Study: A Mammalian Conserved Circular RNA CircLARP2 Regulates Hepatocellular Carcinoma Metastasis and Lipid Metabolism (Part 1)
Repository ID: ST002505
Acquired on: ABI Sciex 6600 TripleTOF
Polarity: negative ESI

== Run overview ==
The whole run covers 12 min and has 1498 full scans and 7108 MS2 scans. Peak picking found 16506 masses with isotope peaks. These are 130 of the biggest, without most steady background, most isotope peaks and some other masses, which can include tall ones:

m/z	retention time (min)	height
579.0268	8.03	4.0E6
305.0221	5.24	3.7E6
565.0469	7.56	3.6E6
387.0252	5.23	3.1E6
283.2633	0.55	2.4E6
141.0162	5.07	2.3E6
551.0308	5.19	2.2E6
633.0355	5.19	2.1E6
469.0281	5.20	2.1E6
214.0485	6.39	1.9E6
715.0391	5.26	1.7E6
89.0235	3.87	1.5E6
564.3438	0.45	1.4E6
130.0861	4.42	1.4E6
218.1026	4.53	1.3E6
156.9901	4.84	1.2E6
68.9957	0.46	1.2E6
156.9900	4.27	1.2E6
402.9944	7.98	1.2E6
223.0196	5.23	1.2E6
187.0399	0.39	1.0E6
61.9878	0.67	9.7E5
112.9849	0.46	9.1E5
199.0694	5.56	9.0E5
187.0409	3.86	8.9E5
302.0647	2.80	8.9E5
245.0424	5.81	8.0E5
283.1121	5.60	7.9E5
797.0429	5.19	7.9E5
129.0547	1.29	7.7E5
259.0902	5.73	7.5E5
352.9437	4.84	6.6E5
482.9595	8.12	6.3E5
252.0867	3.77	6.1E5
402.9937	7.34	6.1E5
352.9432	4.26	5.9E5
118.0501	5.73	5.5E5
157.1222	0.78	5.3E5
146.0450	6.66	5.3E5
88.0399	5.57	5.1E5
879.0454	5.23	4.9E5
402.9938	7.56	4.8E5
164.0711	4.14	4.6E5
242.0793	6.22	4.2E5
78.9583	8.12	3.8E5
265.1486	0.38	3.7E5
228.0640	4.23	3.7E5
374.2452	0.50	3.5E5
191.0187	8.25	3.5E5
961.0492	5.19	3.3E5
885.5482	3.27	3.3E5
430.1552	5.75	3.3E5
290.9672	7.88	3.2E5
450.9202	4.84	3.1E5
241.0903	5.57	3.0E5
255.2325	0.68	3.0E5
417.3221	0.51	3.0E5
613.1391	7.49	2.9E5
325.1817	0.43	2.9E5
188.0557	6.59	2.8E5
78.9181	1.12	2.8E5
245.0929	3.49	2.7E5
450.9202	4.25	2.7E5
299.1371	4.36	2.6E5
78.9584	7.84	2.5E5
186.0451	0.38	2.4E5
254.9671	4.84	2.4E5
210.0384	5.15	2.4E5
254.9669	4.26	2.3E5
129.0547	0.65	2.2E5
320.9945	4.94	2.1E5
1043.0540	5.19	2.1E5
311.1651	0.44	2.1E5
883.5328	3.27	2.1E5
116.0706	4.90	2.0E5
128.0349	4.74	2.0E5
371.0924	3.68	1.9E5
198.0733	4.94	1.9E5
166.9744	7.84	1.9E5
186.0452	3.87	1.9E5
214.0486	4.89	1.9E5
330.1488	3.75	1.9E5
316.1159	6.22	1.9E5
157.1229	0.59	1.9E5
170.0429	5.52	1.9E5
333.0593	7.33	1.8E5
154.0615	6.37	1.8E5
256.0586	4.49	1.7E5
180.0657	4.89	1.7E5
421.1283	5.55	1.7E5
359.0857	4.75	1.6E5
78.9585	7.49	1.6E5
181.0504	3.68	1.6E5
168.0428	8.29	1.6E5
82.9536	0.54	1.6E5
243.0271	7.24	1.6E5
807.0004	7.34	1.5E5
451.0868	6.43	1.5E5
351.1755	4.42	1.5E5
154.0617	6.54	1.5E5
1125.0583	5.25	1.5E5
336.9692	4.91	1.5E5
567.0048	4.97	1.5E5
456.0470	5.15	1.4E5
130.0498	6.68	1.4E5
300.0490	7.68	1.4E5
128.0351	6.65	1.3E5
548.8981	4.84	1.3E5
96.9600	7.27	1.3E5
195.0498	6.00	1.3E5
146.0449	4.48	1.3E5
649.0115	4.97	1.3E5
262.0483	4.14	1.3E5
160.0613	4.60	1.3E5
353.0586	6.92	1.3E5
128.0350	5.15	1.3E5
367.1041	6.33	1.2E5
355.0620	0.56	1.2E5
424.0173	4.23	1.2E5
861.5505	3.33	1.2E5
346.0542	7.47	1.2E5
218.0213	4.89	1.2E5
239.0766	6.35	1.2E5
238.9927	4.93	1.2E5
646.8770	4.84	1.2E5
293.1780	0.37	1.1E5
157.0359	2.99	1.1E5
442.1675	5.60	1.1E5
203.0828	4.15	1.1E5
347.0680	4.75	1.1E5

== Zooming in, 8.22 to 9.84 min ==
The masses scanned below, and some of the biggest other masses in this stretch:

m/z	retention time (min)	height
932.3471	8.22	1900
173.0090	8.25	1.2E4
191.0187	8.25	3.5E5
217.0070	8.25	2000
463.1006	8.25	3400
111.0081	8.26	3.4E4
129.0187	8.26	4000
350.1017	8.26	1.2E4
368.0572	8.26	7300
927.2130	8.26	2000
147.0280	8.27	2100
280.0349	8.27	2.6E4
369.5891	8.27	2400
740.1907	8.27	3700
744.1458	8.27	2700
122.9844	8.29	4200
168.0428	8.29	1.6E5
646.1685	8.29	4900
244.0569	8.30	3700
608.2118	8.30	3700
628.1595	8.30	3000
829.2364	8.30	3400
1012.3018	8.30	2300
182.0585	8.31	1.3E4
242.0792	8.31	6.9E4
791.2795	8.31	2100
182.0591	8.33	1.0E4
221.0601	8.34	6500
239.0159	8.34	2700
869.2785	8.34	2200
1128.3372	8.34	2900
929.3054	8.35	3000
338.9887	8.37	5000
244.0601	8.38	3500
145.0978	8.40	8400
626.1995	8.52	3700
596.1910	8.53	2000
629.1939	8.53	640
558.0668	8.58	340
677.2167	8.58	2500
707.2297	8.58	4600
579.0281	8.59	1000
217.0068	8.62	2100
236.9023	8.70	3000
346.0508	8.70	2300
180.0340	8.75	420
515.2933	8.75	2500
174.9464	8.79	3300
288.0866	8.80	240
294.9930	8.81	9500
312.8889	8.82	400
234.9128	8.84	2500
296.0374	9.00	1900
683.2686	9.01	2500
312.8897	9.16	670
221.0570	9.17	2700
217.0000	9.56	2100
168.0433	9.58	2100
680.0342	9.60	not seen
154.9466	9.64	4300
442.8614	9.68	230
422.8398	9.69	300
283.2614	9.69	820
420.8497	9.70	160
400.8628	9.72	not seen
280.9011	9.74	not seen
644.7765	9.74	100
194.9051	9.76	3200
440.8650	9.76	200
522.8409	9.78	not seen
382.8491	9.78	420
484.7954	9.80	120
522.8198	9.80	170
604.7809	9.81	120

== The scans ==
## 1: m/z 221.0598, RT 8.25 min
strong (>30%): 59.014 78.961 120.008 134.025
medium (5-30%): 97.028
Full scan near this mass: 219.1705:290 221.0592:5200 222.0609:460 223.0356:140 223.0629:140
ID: Ion formula C7H13N2O4S-; adduct and structure open. Confidence 0.98. Class: Carboxylic acids and derivatives. A better scan would help confirm this.
Fragment ions: 134.025 C7H4NO2-; 97.028 C5H5O2- (loss of C2H8N2O2S); 59.014 C2H3O2- (loss of C5H10N2O2S)

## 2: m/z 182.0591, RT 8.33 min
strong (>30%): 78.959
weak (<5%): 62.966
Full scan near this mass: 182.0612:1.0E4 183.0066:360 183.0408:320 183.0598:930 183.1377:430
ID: Ion C5H13NO4P-, likely [M-H]- of C5H14NO4P; structure open. Confidence 0.98. Class: Organic phosphoric acids and derivatives.
Structure candidates for C5H14NO4P [M-H]-, most likely first: 2-(propylamino)ethyl dihydrogen phosphate, CCCNCCOP(=O)(O)O (in silico): 0.07; Phosphocholine, C[N+](C)(C)CCOP(=O)([O-])O: 0.06; none of these: 0.87
Fragment ions: 78.959 O3P- (loss of C5H13NO)

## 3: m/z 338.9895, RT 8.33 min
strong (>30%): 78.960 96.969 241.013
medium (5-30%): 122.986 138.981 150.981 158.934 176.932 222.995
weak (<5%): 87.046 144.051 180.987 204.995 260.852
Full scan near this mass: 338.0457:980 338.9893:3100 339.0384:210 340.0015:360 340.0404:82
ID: Ion formula C6H13O12P2-; adduct and structure open. Confidence 1.00. Class: Organooxygen compounds.
Fragment ions: 241.013 C6H10O8P- (loss of H3PO4); 150.981 C3H4O5P- (loss of C3H9O7P); 138.981 C2H4O5P-; 122.986 C2H4O4P-; 96.969 H2O4P-; 78.960 O3P-

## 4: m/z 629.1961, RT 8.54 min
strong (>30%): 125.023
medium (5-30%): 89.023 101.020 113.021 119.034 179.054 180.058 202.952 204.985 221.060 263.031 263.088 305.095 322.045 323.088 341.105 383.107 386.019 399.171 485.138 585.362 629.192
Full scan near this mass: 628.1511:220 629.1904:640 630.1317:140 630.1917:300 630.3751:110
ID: Tentative composition C24H37O19-. Confidence 0.58.
Structure candidates for C24H38O19 [M-H]-, most likely first: Agarose, OCC1OC(OC2C3COC2C(O)C(OC2C(O)C(CO)OC(OC4C5COC4C(O)C(O)O5)C2O)O3)C(O)C(O)C1O: 0.38; Neoagarotetraose, OCC1OC(O)C(O)C(OC2OC3COC(C2O)C3OC2OC(CO)C(O)C(OC3OC4COC(C4O)C3O)C2O)C1O: 0.09; none of these: 0.53
Fragment ions: 629.192 C24H37O19- (precursor); 485.138 C14H29O18- (loss of C10H8O); 383.107 C10H23O15-; 341.105 C19H17O6-; 305.095 C23H13O-; 263.088 C21H11-; 221.060 C15H9O2-; 125.023 C6H5O3-; 119.034 C4H7O4-; 89.023 C3H5O3-

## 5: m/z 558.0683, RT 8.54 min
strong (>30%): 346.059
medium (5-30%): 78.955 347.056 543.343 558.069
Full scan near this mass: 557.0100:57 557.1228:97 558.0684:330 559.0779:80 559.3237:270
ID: Tentatively Adenosine 5'-diphosphoribose, Nc1ncnc2c1ncn2C1OC(COP(=O)(O)OP(=O)(O)OCC2OC(O)C(O)C2O)C(O)C1O or a related isomer (C15H23N5O14P2, [M-H]-). Confidence 0.54. Class: Purine nucleotides.
Structure candidates for C15H23N5O14P2 [M-H]-, most likely first: Adenosine 5'-diphosphoribose, Nc1ncnc2c1ncn2C1OC(COP(=O)(O)OP(=O)(O)OCC2OC(O)C(O)C2O)C(O)C1O: 0.42; none of these: 0.58

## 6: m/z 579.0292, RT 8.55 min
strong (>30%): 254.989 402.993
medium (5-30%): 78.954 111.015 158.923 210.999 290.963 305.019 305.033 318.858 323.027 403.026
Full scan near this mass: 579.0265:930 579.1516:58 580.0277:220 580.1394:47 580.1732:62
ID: Level 3: C15H22N2O18P2 | [M-H]- | Uridine 5'-diphosphoglucuronic acid or isomer | n1(C2OC(COP(=O)(O)OP(=O)(O)OC3OC(C(=O)O)C(O)C(O)C3O)C(O)C2O)ccc(=O)[nH]c1=O. Compound class: Nucleosides, nucleotides, and analogues > Pyrimidine nucleotides.

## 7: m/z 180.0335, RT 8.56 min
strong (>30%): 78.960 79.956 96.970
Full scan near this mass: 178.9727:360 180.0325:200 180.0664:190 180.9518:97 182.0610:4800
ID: Tentative composition C5H10NO4S-. Confidence 0.54. The spectrum may be mixed.

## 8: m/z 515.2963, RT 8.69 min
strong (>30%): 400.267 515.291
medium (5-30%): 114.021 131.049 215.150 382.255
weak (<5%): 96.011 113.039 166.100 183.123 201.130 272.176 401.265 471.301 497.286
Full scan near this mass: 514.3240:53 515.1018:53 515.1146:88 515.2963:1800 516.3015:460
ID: Ion C21H39N8O7-, likely [M-H]- of C21H40N8O7; structure open. Confidence 0.96.
Fragment ions: 515.291 C21H39N8O7- (precursor); 497.286 C21H37N8O6- (loss of H2O); 471.301 C20H39N8O5- (loss of CO2); 400.267 C17H34N7O4- (loss of C4H5NO3); 215.150 C9H19N4O2-; 201.130 C14H17O-; 114.021 C4H4NO3-

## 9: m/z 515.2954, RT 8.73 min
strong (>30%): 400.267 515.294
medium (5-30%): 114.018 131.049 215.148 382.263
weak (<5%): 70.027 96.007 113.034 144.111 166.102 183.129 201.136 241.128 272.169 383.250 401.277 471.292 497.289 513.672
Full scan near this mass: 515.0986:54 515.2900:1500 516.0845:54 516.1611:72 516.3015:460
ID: Tentative composition C21H39N8O7-. Confidence 0.65.
Fragment ions: 515.294 C21H39N8O7- (precursor); 400.267 C17H34N7O4- (loss of C4H5NO3)

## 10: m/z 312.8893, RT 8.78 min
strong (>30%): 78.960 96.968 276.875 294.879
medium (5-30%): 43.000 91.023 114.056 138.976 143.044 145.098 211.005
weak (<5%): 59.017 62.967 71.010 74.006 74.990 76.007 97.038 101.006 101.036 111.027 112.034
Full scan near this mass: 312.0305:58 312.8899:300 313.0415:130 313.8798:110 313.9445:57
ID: Likely inorganic or metal-containing ion. A better scan would help confirm this. Confidence 0.78. The spectrum may be mixed.

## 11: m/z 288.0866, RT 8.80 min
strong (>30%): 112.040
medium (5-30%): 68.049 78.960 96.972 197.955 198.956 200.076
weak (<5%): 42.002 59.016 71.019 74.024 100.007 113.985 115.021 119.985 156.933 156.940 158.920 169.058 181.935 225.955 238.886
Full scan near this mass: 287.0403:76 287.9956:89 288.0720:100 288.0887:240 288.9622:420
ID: Small ions: 112.040 C5H6NO2-. The spectrum may be mixed.

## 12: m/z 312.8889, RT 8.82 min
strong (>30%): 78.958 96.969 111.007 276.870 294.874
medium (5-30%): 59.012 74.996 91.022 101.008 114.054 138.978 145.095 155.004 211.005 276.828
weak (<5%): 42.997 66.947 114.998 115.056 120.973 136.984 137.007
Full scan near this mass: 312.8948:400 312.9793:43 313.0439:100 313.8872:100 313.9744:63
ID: Likely inorganic or metal-containing ion. A better scan would help confirm this. Confidence 0.77.

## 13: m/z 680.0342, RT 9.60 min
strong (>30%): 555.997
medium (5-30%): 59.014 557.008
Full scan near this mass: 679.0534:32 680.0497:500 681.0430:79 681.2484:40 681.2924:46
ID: Small ions: 59.014 C2H3O2-. Tentative formulas, best first: C19H23NO24P- 0.09.

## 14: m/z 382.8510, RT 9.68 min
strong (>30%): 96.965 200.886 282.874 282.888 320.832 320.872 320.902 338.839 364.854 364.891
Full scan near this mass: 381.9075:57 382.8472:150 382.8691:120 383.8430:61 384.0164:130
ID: Likely inorganic or metal-containing ion. Confidence 0.65. The spectrum may be mixed.

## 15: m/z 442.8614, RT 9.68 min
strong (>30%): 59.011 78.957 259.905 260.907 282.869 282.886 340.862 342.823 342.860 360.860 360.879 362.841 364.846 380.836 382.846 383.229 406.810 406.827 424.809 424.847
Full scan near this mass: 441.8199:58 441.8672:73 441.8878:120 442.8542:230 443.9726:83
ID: Likely inorganic or metal-containing ion. Confidence 0.65.

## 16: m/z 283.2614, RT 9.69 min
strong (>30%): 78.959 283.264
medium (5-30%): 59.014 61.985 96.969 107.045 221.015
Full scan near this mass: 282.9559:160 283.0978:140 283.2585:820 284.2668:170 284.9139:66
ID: Ion formula C18H35O2-; adduct and structure open. A better scan would help confirm this. Much of the strong signal is not assigned to this ion.

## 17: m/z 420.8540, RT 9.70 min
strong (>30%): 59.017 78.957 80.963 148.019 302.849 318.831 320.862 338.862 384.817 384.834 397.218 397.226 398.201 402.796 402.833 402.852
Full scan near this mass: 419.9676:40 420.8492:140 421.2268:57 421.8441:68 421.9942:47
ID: Likely inorganic or metal-containing ion. Confidence 0.65.

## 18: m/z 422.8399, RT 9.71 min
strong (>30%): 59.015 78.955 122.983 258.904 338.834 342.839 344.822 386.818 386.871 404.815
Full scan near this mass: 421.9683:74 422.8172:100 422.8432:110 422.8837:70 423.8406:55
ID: Likely inorganic or metal-containing ion. Confidence 0.65. The spectrum may be mixed.

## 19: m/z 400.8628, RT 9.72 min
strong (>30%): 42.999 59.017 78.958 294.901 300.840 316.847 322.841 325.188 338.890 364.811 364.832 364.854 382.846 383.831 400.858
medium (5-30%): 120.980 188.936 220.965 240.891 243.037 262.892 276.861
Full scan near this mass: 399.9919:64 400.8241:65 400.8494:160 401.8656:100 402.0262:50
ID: Likely inorganic or metal-containing ion. Confidence 0.65.

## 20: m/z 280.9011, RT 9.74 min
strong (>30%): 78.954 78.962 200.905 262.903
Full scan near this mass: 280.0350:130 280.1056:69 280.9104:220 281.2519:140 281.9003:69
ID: Likely inorganic or metal-containing ion. Confidence 0.65.

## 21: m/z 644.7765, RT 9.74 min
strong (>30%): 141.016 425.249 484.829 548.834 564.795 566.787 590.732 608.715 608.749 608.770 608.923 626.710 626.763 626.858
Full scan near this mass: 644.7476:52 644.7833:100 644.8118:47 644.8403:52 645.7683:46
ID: Likely inorganic or metal-containing ion. Confidence 0.65.

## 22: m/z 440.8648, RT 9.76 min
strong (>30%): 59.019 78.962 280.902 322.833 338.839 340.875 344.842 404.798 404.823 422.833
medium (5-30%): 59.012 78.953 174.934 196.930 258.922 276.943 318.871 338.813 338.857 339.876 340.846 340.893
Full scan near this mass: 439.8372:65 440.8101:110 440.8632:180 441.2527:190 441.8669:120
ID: Likely inorganic or metal-containing ion. Confidence 0.65. The spectrum may be mixed.

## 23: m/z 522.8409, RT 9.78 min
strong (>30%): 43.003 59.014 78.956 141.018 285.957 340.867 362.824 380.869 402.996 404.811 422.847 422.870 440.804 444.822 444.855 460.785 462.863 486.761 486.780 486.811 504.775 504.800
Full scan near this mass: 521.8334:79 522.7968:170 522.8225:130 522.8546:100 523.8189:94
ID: Likely inorganic or metal-containing ion. Confidence 0.65.

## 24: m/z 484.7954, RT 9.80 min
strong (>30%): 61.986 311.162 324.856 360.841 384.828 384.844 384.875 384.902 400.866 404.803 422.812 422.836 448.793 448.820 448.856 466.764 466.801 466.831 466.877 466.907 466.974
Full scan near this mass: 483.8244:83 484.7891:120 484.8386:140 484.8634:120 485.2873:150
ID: Likely inorganic or metal-containing ion. Confidence 0.65.

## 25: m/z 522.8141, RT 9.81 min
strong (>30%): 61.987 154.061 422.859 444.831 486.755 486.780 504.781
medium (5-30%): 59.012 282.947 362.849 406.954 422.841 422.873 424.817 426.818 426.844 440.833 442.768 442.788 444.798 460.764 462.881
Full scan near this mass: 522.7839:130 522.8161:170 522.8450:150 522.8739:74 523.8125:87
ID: Likely inorganic or metal-containing ion. Confidence 0.65. The spectrum may be mixed.

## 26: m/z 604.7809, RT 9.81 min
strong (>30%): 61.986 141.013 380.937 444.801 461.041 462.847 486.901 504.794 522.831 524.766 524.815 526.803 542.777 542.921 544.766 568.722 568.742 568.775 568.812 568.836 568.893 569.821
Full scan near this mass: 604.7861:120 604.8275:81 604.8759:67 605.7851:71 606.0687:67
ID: Likely inorganic or metal-containing ion. Confidence 0.65. The spectrum may be mixed.

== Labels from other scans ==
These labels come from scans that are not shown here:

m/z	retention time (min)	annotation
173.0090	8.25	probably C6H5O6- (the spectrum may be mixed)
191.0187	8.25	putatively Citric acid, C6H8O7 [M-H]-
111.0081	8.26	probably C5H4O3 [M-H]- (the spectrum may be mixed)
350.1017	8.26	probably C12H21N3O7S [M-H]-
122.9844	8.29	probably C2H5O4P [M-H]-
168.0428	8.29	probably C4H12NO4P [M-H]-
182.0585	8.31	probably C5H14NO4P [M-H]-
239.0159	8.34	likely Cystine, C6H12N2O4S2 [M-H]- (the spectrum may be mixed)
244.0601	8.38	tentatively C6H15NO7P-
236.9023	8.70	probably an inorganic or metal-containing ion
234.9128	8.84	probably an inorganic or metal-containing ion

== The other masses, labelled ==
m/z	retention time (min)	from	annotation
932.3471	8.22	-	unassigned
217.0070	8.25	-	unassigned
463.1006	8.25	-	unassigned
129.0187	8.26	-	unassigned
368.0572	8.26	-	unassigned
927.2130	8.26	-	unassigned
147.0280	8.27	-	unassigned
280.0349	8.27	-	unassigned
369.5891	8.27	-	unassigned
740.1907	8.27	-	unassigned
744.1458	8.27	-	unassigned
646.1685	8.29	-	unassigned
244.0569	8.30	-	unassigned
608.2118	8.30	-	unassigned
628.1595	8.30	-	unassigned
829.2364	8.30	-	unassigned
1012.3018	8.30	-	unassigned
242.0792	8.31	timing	probably [M+CH3COO]- of the molecule that gives 182.0585 (C5H14NO4P)
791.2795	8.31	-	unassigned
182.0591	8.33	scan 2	probably C5H14NO4P [M-H]-
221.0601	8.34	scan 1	probably C7H13N2O4S-
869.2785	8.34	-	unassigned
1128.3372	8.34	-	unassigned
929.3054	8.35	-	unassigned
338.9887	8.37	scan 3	C6H13O12P2-
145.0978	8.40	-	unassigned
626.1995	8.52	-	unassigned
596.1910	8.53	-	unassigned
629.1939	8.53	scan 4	tentatively C24H37O19-
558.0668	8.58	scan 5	tentatively Adenosine 5'-diphosphoribose or an isomer, C15H23N5O14P2 [M-H]-
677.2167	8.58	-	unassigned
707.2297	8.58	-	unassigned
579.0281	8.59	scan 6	tentatively Uridine 5'-diphosphoglucuronic acid or an isomer, C15H22N2O18P2 [M-H]-
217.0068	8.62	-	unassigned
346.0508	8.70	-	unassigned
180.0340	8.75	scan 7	tentatively C5H10NO4S- (the spectrum may be mixed)
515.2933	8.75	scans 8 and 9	probably C21H40N8O7 [M-H]-
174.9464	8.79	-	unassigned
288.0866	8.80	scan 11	unassigned
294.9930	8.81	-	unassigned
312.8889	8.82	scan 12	probably an inorganic or metal-containing ion
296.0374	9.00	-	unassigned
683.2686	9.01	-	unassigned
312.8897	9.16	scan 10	probably an inorganic or metal-containing ion
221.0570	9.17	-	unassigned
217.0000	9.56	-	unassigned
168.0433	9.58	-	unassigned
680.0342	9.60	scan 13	unassigned
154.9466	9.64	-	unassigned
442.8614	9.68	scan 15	probably an inorganic or metal-containing ion
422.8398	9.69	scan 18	probably an inorganic or metal-containing ion
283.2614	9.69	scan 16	probably C18H35O2- (the spectrum may be mixed)
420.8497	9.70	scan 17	probably an inorganic or metal-containing ion
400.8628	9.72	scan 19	probably an inorganic or metal-containing ion (not in the survey scan, so doubtful)
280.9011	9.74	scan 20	probably an inorganic or metal-containing ion (not in the survey scan, so doubtful)
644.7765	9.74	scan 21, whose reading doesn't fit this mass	unassigned
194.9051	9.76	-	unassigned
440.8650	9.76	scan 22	probably an inorganic or metal-containing ion
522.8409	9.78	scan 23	probably an inorganic or metal-containing ion (not in the survey scan, so doubtful)
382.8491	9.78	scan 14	probably an inorganic or metal-containing ion
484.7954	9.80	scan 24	probably an inorganic or metal-containing ion
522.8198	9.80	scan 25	probably an inorganic or metal-containing ion
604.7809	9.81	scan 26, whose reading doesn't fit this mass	unassigned

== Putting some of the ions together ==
- At 8.31 min, 2 masses probably come from one molecule, C5H14NO4P: 182.0585 [M-H]- and 242.0792 [M+CH3COO]-.